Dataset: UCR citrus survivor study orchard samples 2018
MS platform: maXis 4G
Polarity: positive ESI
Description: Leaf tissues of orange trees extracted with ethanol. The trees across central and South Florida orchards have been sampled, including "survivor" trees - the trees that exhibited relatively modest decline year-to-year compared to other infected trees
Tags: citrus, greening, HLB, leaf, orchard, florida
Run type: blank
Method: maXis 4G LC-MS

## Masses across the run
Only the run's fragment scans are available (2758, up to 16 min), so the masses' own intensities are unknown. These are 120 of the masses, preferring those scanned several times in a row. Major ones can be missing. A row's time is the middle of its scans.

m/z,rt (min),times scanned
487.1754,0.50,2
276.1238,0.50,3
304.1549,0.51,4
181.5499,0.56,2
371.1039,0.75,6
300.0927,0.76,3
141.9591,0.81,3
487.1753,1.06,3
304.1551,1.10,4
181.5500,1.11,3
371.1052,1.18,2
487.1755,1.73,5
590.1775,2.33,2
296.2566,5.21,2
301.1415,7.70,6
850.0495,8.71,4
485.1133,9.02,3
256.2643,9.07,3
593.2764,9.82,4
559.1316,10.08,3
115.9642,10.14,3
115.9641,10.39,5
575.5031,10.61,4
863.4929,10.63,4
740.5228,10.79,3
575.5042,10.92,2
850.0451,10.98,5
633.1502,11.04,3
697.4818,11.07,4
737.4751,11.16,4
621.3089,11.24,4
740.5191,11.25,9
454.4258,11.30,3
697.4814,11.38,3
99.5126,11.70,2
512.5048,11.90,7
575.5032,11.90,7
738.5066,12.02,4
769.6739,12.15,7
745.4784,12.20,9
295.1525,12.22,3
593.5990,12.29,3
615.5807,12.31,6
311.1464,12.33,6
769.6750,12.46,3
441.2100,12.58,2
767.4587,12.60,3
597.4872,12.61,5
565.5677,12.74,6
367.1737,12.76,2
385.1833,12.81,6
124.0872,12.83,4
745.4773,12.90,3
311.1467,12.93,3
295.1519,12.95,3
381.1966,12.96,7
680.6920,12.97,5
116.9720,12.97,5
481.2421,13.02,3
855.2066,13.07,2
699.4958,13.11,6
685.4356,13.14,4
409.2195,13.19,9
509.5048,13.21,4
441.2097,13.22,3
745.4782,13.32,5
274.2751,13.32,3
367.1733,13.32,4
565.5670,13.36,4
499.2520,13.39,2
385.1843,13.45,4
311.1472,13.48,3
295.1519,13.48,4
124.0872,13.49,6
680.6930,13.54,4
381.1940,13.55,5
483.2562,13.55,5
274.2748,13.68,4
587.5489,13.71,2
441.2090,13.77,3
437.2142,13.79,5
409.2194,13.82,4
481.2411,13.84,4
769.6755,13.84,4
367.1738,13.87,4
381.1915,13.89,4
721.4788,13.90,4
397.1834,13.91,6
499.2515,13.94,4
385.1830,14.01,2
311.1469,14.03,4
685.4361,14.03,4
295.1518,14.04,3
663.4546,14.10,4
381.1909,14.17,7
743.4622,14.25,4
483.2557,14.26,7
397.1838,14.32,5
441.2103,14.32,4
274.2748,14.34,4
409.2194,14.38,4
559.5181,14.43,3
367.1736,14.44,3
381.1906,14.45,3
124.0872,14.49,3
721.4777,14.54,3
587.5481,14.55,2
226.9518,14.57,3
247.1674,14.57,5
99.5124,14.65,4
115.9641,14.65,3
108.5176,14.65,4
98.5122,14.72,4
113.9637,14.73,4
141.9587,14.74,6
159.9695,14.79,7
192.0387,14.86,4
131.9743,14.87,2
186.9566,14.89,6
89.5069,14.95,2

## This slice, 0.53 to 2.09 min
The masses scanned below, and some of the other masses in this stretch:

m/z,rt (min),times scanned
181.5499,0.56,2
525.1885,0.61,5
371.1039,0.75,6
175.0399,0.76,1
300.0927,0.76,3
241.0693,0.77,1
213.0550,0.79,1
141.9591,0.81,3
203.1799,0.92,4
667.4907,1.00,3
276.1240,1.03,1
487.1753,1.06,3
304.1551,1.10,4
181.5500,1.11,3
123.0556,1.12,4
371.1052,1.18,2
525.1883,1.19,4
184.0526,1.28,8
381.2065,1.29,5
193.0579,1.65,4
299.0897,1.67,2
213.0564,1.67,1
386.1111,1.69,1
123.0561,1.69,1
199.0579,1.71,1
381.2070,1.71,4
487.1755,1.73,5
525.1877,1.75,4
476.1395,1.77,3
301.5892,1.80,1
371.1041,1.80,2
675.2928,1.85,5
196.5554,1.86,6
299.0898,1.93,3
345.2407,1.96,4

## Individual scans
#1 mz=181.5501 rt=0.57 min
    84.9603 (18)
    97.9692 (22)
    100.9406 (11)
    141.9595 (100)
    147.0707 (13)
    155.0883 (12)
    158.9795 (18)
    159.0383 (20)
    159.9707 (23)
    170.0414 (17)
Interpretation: Likely inorganic or metal-containing ion. A better scan would help confirm this. Confidence 0.76.

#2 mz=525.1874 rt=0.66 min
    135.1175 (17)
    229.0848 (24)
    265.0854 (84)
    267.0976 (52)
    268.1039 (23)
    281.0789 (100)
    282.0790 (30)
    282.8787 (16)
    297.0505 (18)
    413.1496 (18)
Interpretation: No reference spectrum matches. No formula scored well. Small ions: 135.1175 C10H15+.

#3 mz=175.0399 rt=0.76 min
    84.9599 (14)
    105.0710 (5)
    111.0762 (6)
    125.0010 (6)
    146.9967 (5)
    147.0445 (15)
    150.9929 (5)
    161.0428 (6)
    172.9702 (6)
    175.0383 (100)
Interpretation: Ion formula probably C10H7O3+. A better scan would help confirm this.

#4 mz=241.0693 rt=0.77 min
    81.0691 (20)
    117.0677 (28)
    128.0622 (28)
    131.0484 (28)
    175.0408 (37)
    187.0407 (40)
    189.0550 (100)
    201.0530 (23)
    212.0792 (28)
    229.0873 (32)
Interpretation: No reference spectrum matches. No formula scored well. Small ions: 81.0691 C6H9+.

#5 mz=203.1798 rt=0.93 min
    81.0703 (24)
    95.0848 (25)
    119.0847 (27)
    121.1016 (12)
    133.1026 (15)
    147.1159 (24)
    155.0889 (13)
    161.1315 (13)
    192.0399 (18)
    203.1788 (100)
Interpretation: Ion formula C15H23+; adduct and structure open.

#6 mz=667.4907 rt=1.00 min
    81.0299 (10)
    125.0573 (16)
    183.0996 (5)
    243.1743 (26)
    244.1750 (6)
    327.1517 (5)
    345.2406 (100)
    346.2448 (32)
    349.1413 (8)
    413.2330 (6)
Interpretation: Ion formula probably C40H68NaO6+. Confidence 0.57.
Annotated peaks:
m/z 243.1743 C17H23O+
m/z 183.0996 C8H16NaO3+
m/z 125.0573 C5H10NaO2+

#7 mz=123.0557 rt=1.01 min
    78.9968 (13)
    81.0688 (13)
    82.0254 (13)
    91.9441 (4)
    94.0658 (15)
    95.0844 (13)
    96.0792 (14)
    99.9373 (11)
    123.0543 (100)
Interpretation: Ion formula probably C6H7N2O+. A better scan would help confirm this.

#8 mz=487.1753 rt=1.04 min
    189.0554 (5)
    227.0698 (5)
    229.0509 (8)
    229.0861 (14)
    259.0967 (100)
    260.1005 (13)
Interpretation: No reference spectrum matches. Ranked ion formulas (unconfirmed): C21H31N2O9S+ 0.15.

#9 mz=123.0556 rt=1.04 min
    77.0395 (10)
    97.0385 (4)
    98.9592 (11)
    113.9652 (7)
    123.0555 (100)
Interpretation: Ion formula probably C6H7N2O+. A better scan would help confirm this.

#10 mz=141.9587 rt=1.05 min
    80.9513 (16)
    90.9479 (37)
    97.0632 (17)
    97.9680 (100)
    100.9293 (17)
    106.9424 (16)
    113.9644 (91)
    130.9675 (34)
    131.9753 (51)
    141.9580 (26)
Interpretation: Likely inorganic or metal-containing ion. Confidence 0.80.

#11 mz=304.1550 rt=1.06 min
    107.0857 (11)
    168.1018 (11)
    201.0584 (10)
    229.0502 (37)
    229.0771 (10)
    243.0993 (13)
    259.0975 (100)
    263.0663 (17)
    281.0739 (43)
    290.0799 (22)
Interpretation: Ion formula probably C17H22NO4+.

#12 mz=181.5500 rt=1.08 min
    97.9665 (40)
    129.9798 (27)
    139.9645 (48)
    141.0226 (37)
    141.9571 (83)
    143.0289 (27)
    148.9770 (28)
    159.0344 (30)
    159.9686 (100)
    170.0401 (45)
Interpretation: Likely inorganic or metal-containing ion. A better scan would help confirm this. Confidence 0.77.

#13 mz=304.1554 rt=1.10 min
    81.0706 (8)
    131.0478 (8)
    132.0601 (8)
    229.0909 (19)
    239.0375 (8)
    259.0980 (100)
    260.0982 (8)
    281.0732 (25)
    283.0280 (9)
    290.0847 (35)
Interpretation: Ion formula C17H22NO4+; adduct and structure open. A better scan would help confirm this.

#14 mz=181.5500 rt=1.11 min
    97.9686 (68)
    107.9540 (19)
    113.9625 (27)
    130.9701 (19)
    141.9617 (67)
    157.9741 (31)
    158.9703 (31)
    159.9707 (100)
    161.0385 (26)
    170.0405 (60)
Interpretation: Likely inorganic or metal-containing ion. A better scan would help confirm this. Confidence 0.76.

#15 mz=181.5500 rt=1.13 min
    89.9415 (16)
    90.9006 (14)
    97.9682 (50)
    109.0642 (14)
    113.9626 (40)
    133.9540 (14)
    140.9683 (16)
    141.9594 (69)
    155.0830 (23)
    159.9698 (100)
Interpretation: Likely inorganic or metal-containing ion. Confidence 0.65.

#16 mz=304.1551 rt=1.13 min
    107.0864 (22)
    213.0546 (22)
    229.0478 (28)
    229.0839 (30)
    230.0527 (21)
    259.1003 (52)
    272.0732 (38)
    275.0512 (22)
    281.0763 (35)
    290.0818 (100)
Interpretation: Ion formula C17H22NO4+; adduct and structure open. A better scan would help confirm this. Much of the strong signal is not assigned to this ion.

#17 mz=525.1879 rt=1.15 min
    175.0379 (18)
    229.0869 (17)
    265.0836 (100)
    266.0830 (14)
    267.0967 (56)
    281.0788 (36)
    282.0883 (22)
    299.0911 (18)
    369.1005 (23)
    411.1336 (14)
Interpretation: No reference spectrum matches. No formula scored well.

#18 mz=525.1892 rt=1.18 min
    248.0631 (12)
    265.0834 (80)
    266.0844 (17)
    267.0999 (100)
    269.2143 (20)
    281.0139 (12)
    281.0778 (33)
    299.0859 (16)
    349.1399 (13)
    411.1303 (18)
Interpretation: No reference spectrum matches. No formula scored well.

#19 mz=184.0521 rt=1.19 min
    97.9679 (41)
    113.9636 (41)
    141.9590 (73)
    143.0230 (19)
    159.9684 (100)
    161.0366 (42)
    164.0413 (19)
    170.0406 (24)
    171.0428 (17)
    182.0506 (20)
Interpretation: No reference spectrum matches. No formula scored well.

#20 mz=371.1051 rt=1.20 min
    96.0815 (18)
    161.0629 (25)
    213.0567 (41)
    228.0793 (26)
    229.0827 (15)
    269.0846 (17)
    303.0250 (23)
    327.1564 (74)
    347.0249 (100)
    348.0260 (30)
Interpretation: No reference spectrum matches. No formula scored well. Small ions: 96.0815 C6H10N+.

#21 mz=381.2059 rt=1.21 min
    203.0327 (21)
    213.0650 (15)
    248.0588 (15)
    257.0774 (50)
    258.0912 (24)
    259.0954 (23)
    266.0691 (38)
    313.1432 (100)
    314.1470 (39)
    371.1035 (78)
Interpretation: Ion formula probably C24H29O4+. Much of the strong signal is not assigned to this ion.

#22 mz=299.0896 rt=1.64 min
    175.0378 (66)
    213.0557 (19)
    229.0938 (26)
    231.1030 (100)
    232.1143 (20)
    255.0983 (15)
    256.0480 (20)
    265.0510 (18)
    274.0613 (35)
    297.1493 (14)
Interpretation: Ion formula probably C15H16NaO5+. A better scan would help confirm this.

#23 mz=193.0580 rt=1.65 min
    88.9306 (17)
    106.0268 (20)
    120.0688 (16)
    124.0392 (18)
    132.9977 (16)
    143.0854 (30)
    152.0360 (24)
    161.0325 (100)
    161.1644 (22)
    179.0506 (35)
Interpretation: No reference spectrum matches. No formula scored well. Precursor loses CH4O to 161.0325. Small ions: 124.0392 C6H6NO2+.

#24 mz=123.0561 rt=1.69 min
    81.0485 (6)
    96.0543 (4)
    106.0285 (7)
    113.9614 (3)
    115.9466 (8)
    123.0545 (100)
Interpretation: Ion formula probably C6H7N2O+. A better scan would help confirm this.

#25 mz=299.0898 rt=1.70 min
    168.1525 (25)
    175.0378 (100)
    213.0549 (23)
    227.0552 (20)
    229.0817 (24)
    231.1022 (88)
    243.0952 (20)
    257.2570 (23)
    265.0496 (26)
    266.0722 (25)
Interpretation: Ion formula probably C15H16NaO5+. A better scan would help confirm this. Much of the strong signal is not assigned to this ion.

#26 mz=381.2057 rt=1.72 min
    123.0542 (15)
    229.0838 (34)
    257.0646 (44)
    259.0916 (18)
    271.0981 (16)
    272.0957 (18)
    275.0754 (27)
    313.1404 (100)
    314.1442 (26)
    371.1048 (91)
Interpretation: Ion formula probably C24H29O4+. The call may need more than this one scan. Much of the strong signal is not assigned to this ion.

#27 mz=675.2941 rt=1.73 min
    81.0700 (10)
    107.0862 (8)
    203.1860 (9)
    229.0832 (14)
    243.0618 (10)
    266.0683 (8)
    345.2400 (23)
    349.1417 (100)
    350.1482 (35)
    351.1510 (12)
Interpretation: Ion formula probably C40H44NaO8+. This ion alone may not settle the call. Confidence 0.65.
Annotated peaks:
m/z 350.1482 C20H23NaO4+•
m/z 345.2400 C20H34NaO3+
m/z 243.0618 C12H12NaO4+
m/z 229.0832 C12H14NaO3+
m/z 107.0862 C8H11+
m/z 81.0700 C6H9+

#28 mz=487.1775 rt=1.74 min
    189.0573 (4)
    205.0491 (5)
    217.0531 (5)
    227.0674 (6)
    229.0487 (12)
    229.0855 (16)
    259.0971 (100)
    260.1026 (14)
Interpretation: Ion formula probably C29H27O7+. The call may need more than this one scan. Confidence 0.62.
Annotated peaks:
m/z 259.0971 C15H15O4+
m/z 229.0855 C14H13O3+
m/z 229.0487 C13H9O4+
m/z 205.0491 C11H9O4+

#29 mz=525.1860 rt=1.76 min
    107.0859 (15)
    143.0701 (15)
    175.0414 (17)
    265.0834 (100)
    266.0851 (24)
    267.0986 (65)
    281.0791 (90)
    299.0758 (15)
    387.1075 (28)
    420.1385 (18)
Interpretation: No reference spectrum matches. No formula scored well. Small ions: 107.0859 C8H11+.

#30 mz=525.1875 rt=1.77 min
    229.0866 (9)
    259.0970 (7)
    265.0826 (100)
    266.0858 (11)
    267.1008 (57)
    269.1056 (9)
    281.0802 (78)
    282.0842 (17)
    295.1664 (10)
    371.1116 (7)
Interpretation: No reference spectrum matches. Ranked ion formulas (unconfirmed): C27H29N2O9+ 0.17.

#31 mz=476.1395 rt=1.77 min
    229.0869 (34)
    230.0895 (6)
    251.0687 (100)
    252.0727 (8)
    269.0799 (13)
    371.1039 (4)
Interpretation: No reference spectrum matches. No formula scored well.

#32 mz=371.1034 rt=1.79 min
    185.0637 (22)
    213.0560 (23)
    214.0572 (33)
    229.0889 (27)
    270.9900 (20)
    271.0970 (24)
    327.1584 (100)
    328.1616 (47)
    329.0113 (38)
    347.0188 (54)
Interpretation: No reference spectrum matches. No formula scored well.

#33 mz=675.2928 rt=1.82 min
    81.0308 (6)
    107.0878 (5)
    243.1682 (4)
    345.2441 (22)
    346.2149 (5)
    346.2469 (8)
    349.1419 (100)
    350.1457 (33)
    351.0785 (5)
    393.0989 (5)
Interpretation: Ion formula probably C40H44NaO8+. Confidence 0.64.
Annotated peaks:
m/z 345.2441 C22H33O3+
m/z 81.0308 C3H6NaO+

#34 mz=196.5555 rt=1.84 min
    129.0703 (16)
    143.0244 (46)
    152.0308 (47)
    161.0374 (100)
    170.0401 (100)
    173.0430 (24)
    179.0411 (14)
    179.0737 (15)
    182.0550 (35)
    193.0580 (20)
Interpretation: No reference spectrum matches. No formula scored well.

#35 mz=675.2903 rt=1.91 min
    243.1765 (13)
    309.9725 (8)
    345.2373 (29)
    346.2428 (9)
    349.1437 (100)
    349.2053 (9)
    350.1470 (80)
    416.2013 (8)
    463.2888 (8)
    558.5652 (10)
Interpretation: Likely formula C20H22O4 ([2M+Na]+, ion C40H44NaO8+). This ion alone may not settle the call. Confidence 0.86.
Annotated peaks:
m/z 350.1470 C20H23NaO4+•
m/z 349.1437 C22H21O4+

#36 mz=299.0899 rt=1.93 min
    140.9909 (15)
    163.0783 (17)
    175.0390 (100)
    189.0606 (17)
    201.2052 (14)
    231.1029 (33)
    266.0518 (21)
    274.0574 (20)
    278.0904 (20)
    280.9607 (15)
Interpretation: Ion formula probably C15H16NaO5+. A better scan would help confirm this. Much of the strong signal is not assigned to this ion.

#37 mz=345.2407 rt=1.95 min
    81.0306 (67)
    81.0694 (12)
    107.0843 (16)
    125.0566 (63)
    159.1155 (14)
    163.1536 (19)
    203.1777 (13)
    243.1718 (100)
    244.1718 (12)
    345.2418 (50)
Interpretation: Likely formula C20H34O3 ([M+Na]+, ion C20H34NaO3+). Confidence 0.81.
Possible structures for C20H34O3 [M+Na]+ (probability):
CC(C)CC(=O)OC1CC2(C)OC(C)(C)C1CC1C(C)CCC12 11%
CC1=CCC2(C)CCC(O)(C(C)C)C2C(OC(=O)CC(C)C)C1 5%
CCC(C)C(=O)OC(C)(C)C12CC3CC(C1)C(C(C)(C)O)(C3)C2 4%
something else 80%
Annotated peaks:
m/z 345.2418 C20H34NaO3+ (precursor)
m/z 243.1718 C15H24NaO+
m/z 125.0566 C5H10NaO2+
m/z 81.0694 C6H9+
m/z 81.0306 C3H6NaO+

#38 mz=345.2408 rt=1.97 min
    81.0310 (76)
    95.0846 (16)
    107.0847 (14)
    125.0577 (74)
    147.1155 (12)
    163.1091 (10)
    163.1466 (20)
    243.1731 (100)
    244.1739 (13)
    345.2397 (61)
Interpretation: Likely formula C20H34O3 ([M+Na]+, ion C20H34NaO3+). Confidence 0.81.
Possible structures for C20H34O3 [M+Na]+ (probability):
CC(C)CC(=O)OC1CC2(C)OC(C)(C)C1CC1C(C)CCC12 11%
CC1=CCC2(C)CCC(O)(C(C)C)C2C(OC(=O)CC(C)C)C1 5%
CCC(C)C(=O)OC(C)(C)C12CC3CC(C1)C(C(C)(C)O)(C3)C2 4%
something else 80%
Annotated peaks:
m/z 163.1091 C9H16NaO+
m/z 125.0577 C5H10NaO2+
m/z 107.0847 C8H11+
m/z 95.0846 C7H11+
m/z 81.0310 C3H6NaO+

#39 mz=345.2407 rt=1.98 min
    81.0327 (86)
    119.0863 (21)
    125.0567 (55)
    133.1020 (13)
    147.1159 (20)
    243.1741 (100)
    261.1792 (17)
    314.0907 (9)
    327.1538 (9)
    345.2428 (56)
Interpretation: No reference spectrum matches. No formula scored well. Small ions: 147.1159 C11H15+.

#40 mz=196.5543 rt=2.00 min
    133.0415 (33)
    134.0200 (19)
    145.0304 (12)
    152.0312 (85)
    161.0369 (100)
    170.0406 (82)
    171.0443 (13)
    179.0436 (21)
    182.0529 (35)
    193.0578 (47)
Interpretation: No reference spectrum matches. No formula scored well.

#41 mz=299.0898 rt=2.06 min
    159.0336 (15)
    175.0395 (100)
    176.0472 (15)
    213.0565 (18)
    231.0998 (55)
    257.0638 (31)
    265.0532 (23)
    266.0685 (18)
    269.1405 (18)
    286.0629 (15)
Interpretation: Ion formula probably C15H16NaO5+.

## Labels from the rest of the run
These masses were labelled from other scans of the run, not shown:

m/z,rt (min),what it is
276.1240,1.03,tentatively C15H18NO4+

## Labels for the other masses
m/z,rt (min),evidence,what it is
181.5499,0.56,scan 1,probably an inorganic or metal-containing ion
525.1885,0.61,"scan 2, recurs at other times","not assigned (perhaps background, or a peak's tail)"
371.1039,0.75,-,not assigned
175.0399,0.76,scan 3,tentatively C10H7O3+
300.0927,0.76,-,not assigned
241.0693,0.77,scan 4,not assigned
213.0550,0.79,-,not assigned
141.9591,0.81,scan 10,probably an inorganic or metal-containing ion
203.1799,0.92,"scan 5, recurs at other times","probably C15H23+ (perhaps background, or a peak's tail)"
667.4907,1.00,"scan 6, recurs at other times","tentatively C40H68NaO6+ (perhaps background, or a peak's tail)"
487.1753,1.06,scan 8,not assigned
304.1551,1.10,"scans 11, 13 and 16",tentatively C17H22NO4+
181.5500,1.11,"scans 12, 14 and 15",probably an inorganic or metal-containing ion
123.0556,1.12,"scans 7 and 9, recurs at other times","tentatively C6H7N2O+ (perhaps background, or a peak's tail)"
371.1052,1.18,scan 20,not assigned
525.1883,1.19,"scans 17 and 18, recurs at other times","not assigned (perhaps background, or a peak's tail)"
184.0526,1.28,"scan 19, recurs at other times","not assigned (perhaps background, or a peak's tail)"
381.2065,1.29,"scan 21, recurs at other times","tentatively C24H29O4+ (the spectrum may be mixed) (perhaps background, or a peak's tail)"
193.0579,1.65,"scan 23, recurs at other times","not assigned (perhaps background, or a peak's tail)"
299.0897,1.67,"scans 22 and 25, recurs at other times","tentatively C15H16NaO5+ (perhaps background, or a peak's tail)"
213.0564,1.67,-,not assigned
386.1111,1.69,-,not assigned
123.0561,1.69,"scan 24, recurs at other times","tentatively C6H7N2O+ (perhaps background, or a peak's tail)"
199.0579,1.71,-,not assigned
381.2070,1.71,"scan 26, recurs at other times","tentatively C24H29O4+ (the spectrum may be mixed) (perhaps background, or a peak's tail)"
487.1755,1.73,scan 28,tentatively C29H27O7+
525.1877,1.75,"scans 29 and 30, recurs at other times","not assigned (perhaps background, or a peak's tail)"
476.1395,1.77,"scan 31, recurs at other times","not assigned (perhaps background, or a peak's tail)"
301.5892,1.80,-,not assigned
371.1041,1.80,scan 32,not assigned
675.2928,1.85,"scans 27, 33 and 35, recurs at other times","probably C20H22O4 [2M+Na]+ (perhaps background, or a peak's tail)"
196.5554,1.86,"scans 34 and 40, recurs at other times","not assigned (perhaps background, or a peak's tail)"
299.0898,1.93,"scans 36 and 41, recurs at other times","tentatively C15H16NaO5+ (the spectrum may be mixed) (perhaps background, or a peak's tail)"
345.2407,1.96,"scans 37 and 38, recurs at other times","probably C20H34O3 [M+Na]+ (perhaps background, or a peak's tail)"